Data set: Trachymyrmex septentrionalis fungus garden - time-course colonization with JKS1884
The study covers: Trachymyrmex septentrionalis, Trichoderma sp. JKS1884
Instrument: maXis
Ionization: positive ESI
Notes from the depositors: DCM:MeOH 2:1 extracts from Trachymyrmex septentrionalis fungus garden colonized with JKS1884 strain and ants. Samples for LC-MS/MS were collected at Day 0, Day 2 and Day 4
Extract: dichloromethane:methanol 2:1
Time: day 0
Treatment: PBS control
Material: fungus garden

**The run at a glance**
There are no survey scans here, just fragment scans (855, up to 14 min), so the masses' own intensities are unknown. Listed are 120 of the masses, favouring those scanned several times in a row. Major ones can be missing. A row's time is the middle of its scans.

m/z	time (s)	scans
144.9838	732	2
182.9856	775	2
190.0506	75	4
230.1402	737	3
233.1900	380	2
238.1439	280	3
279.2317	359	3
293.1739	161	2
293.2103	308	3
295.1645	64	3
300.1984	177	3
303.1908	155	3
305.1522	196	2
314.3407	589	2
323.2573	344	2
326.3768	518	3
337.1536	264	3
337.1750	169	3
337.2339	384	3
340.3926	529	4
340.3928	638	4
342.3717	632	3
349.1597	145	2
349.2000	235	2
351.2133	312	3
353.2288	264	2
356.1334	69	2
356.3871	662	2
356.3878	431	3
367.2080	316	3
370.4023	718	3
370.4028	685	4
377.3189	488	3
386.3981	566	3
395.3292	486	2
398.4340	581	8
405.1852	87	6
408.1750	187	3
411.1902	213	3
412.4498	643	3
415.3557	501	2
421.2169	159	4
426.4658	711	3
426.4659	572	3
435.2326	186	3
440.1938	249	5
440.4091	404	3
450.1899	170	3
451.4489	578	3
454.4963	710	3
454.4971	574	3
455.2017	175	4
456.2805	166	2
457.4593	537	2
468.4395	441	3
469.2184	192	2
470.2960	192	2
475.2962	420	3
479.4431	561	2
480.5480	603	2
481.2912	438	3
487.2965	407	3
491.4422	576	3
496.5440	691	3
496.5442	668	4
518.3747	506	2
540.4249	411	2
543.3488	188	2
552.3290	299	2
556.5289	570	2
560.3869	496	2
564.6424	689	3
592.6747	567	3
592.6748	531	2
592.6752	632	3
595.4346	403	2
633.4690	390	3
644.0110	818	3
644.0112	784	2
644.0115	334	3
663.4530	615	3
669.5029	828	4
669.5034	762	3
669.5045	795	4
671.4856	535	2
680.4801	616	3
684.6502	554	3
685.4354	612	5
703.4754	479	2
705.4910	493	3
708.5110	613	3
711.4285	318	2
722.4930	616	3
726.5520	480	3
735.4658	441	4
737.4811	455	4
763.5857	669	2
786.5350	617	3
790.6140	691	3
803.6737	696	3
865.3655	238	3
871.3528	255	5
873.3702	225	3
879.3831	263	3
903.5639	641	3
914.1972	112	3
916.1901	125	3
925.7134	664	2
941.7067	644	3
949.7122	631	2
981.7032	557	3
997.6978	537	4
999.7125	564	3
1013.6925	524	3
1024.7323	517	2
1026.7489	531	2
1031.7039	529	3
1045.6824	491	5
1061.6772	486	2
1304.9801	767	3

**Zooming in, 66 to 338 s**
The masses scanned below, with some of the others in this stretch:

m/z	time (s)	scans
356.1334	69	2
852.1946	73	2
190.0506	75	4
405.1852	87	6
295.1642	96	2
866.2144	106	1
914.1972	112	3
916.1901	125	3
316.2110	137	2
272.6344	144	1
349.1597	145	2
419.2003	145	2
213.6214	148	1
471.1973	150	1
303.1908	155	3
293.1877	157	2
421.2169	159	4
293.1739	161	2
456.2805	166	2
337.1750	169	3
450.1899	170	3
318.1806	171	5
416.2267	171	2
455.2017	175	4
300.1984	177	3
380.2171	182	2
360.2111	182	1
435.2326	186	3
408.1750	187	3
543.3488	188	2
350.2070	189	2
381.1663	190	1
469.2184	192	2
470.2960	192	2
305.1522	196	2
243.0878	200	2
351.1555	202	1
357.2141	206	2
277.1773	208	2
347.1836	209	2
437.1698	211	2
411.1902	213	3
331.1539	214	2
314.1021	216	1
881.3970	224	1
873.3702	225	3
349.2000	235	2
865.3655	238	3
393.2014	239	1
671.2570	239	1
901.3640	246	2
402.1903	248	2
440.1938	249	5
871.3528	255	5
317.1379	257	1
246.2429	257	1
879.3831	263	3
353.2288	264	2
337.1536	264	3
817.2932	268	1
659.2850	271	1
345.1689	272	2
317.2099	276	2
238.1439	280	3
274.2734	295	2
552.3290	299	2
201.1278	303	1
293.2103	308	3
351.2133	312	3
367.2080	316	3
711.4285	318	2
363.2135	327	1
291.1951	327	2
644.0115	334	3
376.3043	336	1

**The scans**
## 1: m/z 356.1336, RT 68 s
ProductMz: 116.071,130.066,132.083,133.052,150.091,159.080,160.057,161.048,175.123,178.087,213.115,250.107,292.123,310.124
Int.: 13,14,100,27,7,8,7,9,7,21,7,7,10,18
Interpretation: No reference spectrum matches. No formula scored well. Small ions: 130.066 C9H8N+, 116.071 C5H10NO2+.

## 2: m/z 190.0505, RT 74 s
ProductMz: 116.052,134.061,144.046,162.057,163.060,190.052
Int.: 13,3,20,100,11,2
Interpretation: [M+H]+ of C10H7NO3, probably Kynurenic acid, O=C(O)c1cc(=O)c2ccccc2[nH]1.
Candidates for C10H7NO3 [M+H]+, with the chance of each:
- Kynurenic acid, O=C(O)c1cc(=O)c2ccccc2[nH]1 (80%)
- 8-hydroxy-2-quinolinecarboxylic acid, O=C(O)c1ccc2cccc(O)c2n1 (5%)
- something else (15%)

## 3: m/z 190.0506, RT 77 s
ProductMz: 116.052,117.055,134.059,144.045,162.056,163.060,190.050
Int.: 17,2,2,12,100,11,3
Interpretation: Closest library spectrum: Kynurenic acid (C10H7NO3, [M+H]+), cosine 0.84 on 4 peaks; too weak to name it. Formula candidates: C10H8NO3+ 0.52. The first would be C10H7NO3 as [M+H]+. Mass differences fit CO to 162.056, CH2O2 to 144.045, C2H2O3 to 116.052.

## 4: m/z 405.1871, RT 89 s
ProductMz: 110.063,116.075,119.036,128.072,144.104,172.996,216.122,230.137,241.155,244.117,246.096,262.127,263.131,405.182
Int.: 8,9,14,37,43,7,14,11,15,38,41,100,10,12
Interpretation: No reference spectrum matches. No formula scored well. Small ions: 128.072 C6H10NO2+.

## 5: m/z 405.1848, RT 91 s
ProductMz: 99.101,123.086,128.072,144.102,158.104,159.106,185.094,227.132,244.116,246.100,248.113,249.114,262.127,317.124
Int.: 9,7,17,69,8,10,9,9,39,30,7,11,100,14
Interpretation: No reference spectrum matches. Formula candidates: C21H29N2O4S+ 0.09. Small ions: 128.072 C6H10NO2+.

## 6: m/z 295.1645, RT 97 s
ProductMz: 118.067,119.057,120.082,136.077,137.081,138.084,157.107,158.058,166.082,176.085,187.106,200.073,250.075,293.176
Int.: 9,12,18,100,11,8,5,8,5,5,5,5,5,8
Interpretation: Tentatively H-Tyr-Ile-OH, CCC(C)C(NC(=O)C(N)Cc1ccc(O)cc1)C(=O)O or a related isomer (C15H22N2O4, [M+H]+). Class: Carboxylic acids and derivatives.

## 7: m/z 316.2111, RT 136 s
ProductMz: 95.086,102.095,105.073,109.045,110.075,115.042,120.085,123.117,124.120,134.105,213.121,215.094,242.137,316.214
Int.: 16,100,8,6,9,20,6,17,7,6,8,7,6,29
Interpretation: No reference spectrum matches. No formula scored well. Small ions: 123.117 C9H15+, 95.086 C7H11+.

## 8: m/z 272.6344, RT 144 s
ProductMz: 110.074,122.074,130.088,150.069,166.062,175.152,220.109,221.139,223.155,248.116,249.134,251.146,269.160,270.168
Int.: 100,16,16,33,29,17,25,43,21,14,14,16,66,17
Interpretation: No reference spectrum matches. No formula scored well.

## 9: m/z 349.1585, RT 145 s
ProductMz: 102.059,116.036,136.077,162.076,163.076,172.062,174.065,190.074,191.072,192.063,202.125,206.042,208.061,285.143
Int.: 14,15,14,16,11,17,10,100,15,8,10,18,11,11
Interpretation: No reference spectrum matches. No formula scored well. Mass differences fit CH2O2 + H2O to 285.143. Small ions: 136.077 C8H10NO+.

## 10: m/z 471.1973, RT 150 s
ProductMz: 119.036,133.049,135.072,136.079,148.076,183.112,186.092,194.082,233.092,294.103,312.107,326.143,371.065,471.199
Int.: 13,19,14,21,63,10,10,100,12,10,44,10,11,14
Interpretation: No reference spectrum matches. No formula scored well.

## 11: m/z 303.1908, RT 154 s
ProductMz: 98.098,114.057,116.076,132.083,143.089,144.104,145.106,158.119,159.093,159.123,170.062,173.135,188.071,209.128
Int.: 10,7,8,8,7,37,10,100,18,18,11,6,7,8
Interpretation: Ion C14H27N2O5+, likely [M+H]+ of C14H26N2O5; structure open. Class: Carboxylic acids and derivatives. This scan alone may not settle the call.

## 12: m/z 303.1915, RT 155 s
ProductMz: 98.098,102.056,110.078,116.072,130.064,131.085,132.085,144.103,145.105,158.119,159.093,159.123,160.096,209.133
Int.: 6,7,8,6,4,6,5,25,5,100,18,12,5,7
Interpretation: Ion C14H27N2O5+, likely [M+H]+ of C14H26N2O5; structure open. Class: Carboxylic acids and derivatives.

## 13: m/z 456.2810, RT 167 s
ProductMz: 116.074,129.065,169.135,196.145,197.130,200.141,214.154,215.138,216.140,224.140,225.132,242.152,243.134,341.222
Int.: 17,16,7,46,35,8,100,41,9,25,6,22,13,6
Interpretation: Ion formula C21H38N5O6+; adduct and structure open.

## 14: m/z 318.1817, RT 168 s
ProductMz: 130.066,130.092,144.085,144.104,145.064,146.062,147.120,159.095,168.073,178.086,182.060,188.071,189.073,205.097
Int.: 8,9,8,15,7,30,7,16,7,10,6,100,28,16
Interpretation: Ion C17H24N3O3+, likely [M+H]+ of C17H23N3O3; structure open. This scan alone may not settle the call.

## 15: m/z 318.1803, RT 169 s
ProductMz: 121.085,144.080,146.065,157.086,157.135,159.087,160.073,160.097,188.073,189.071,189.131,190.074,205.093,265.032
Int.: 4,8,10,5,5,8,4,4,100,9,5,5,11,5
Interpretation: Ion C17H24N3O3+, likely [M+H]+ of C17H23N3O3; structure open.

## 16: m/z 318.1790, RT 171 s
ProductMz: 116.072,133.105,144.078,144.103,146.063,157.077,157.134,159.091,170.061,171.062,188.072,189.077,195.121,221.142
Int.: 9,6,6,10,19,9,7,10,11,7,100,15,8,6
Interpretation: Ion C17H24N3O3+, likely [M+H]+ of C17H23N3O3; structure open. This scan alone may not settle the call.

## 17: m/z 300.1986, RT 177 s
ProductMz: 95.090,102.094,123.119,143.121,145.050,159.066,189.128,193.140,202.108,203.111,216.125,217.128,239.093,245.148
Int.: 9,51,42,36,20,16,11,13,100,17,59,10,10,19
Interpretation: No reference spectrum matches. No formula scored well.

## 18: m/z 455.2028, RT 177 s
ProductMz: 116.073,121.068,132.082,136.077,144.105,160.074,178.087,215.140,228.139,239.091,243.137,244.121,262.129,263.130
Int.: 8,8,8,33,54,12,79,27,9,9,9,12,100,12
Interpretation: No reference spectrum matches. No formula scored well. Small ions: 136.077 C8H10NO+, 132.082 C9H10N+.

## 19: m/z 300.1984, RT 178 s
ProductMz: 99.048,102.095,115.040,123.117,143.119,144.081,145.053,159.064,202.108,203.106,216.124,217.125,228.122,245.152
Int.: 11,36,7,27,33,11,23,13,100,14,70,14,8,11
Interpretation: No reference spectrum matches. No formula scored well. Small ions: 123.117 C9H15+.

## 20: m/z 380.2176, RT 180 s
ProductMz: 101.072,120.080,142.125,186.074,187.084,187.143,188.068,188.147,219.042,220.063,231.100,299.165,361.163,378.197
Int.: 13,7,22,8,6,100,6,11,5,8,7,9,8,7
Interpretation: Ion formula probably C19H30N3O5+. This scan alone may not settle the call.

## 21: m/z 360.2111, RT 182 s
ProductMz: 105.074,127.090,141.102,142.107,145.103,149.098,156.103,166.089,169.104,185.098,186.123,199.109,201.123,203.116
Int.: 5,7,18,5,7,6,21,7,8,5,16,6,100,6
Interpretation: Ion formula probably C16H30N3O6+. This scan alone may not settle the call.

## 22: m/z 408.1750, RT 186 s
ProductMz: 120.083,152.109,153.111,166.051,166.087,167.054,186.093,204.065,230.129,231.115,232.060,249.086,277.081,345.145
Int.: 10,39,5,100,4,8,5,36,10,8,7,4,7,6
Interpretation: Ion formula probably C19H26N3O7+.

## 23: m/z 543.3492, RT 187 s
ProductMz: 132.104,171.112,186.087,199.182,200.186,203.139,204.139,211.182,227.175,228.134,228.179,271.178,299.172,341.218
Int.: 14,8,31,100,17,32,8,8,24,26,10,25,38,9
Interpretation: Ion C25H47N6O7+, likely [M+H]+ of C25H46N6O7; structure open.

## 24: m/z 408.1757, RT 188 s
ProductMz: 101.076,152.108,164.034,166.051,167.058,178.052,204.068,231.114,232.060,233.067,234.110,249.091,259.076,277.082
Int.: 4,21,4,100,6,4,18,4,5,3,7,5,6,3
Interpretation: Ion formula probably C19H26N3O7+.

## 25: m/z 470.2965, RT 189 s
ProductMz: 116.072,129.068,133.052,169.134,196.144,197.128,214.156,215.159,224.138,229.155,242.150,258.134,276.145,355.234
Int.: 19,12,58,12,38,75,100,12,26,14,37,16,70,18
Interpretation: Ion C22H40N5O6+, likely [M+H]+ of C22H39N5O6; structure open.
Candidates for C22H39N5O6 [M+H]+, with the chance of each:
- Gln-Leu-Leu-Pro, CC(C)CC(NC(=O)C(N)CCC(N)=O)C(=O)NC(CC(C)C)C(=O)N1CCCC1C(=O)O (9%)
- CCC(C)C(NC(=O)C(N)CCC(N)=O)C(=O)NC(CC(C)C)C(=O)N1CCCC1C(=O)O (in silico) (3%)
- something else (88%)

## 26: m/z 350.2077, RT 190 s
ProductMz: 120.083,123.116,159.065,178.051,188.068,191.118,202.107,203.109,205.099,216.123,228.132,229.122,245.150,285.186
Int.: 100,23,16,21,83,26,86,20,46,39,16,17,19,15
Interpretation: Ion C18H28N3O4+, likely [M+H]+ of C18H27N3O4; structure open. This scan alone may not settle the call.
Candidates for C18H27N3O4 [M+H]+, with the chance of each:
- Ala-Phe-Leu, CC(C)CC(NC(=O)C(Cc1ccccc1)NC(=O)C(C)N)C(=O)O (7%)
- Phe-Ala-Ile, CCC(C)C(NC(=O)C(C)NC(=O)C(N)Cc1ccccc1)C(=O)O (3%)
- Ala-Phe-Ile, CCC(C)C(NC(=O)C(Cc1ccccc1)NC(=O)C(C)N)C(=O)O (3%)
- something else (87%)

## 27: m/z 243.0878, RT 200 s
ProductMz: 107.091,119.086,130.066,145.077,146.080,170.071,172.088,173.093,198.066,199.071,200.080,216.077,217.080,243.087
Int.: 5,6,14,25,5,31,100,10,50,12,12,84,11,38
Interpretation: Level 2: lumichrome | C12H10N4O2 | [M+H]+ | Cc1cc2nc3[nH]c(=O)[nH]c(=O)c3nc2cc1C

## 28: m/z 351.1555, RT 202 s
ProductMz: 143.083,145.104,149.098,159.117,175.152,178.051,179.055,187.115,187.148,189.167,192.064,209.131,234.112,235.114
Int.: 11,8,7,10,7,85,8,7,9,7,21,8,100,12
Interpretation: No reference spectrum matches. No formula scored well. Small ions: 159.117 C12H15+, 149.098 C10H13O+.

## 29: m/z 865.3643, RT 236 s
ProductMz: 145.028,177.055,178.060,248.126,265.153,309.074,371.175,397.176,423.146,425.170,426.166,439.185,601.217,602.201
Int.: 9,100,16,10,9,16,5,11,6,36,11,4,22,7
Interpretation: Ion C47H53N4O12+, likely [M+H]+ of C47H52N4O12; structure open.

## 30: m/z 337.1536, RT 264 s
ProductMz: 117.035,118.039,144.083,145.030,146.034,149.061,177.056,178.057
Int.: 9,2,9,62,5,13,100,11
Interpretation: [M+H]+ of C20H20N2O3, probably COc1cc(C=CC(=O)NCCc2c[nH]c3ccccc23)ccc1O.
Candidates for C20H20N2O3 [M+H]+, with the chance of each:
- COc1cc(C=CC(=O)NCCc2c[nH]c3ccccc23)ccc1O (75%)
- something else (25%)

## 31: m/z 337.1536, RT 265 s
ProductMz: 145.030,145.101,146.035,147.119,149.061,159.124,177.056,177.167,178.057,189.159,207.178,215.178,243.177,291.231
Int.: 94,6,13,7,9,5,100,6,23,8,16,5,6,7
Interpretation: Ion C20H21N2O3+, likely [M+H]+ of C20H20N2O3; structure open.
Candidates, with the chance of each:
- COc1cc(C=CC(=O)NCCc2c[nH]c3ccccc23)ccc1O as [M+H]+ (48%)
- COc1ccc(C=CC(=O)NCCc2c[nH]c3ccccc23)cc1O as [M+H]+ (4%)
- COc1cc(C=CC(=O)Nc2cccc3ccccc23)ccc1O as [M+NH4]+ (4%)
- something else (44%)

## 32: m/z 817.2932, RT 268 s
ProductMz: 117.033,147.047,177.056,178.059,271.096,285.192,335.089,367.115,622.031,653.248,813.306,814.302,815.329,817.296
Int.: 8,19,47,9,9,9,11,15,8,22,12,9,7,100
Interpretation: Ion formula probably C44H46N2NaO12+. This ion alone may not settle the call.

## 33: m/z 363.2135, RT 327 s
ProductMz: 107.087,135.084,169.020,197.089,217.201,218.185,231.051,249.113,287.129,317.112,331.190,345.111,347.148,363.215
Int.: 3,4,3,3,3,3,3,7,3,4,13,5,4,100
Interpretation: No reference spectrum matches. No formula scored well. Mass differences fit CH4O to 331.190. Small ions: 107.087 C8H11+.

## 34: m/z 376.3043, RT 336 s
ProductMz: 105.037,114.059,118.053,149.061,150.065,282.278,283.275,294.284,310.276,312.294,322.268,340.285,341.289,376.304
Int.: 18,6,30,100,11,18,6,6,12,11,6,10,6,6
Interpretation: Ion formula probably C20H42NO5+.

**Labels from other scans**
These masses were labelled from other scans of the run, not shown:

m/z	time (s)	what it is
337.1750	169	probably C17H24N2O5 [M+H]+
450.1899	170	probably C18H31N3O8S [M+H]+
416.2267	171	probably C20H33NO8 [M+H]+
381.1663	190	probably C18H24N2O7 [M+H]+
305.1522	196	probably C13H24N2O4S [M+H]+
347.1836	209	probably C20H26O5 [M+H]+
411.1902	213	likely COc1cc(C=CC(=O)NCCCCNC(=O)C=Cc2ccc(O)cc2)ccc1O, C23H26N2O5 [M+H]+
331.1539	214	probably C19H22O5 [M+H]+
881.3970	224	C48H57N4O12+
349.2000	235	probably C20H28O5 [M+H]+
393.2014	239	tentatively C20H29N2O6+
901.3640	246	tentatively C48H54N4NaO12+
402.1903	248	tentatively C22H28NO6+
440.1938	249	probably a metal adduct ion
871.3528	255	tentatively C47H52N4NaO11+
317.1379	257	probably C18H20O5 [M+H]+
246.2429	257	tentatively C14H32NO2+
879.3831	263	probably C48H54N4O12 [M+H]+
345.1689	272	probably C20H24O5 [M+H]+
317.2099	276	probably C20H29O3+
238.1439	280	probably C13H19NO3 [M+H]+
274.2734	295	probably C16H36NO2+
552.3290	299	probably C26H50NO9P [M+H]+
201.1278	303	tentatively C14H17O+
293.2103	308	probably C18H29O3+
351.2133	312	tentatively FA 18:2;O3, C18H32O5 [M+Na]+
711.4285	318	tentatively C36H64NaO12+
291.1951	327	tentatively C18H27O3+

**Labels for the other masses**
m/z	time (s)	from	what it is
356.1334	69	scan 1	no label
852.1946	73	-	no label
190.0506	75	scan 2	likely Kynurenic acid, C10H7NO3 [M+H]+
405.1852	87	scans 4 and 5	no label
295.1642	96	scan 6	tentatively H-Tyr-Ile-OH or an isomer, C15H22N2O4 [M+H]+
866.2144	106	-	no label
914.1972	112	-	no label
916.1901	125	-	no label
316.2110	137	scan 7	no label
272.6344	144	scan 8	no label
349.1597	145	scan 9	no label
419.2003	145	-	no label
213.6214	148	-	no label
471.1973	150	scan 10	no label
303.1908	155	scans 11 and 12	probably C14H26N2O5 [M+H]+
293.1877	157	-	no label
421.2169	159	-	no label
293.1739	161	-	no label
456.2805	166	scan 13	C21H38N5O6+
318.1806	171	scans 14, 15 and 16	probably C17H23N3O3 [M+H]+
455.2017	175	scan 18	no label
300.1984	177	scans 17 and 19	no label
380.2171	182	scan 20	tentatively C19H30N3O5+
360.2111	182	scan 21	tentatively C16H30N3O6+
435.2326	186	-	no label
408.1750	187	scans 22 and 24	tentatively C19H26N3O7+
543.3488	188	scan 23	probably C25H46N6O7 [M+H]+
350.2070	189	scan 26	probably C18H27N3O4 [M+H]+
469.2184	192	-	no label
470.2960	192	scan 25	probably C22H39N5O6 [M+H]+
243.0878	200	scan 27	putatively lumichrome, C12H10N4O2 [M+H]+
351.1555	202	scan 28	no label
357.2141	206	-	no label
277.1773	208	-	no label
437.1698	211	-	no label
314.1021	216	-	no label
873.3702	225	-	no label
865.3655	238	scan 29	probably C47H52N4O12 [M+H]+
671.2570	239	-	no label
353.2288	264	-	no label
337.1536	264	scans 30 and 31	likely COc1cc(C=CC(=O)NCCc2c[nH]c3ccccc23)ccc1O, C20H20N2O3 [M+H]+
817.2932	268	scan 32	tentatively C44H46N2NaO12+
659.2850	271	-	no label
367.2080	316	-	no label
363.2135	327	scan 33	no label
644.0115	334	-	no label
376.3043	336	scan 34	tentatively C20H42NO5+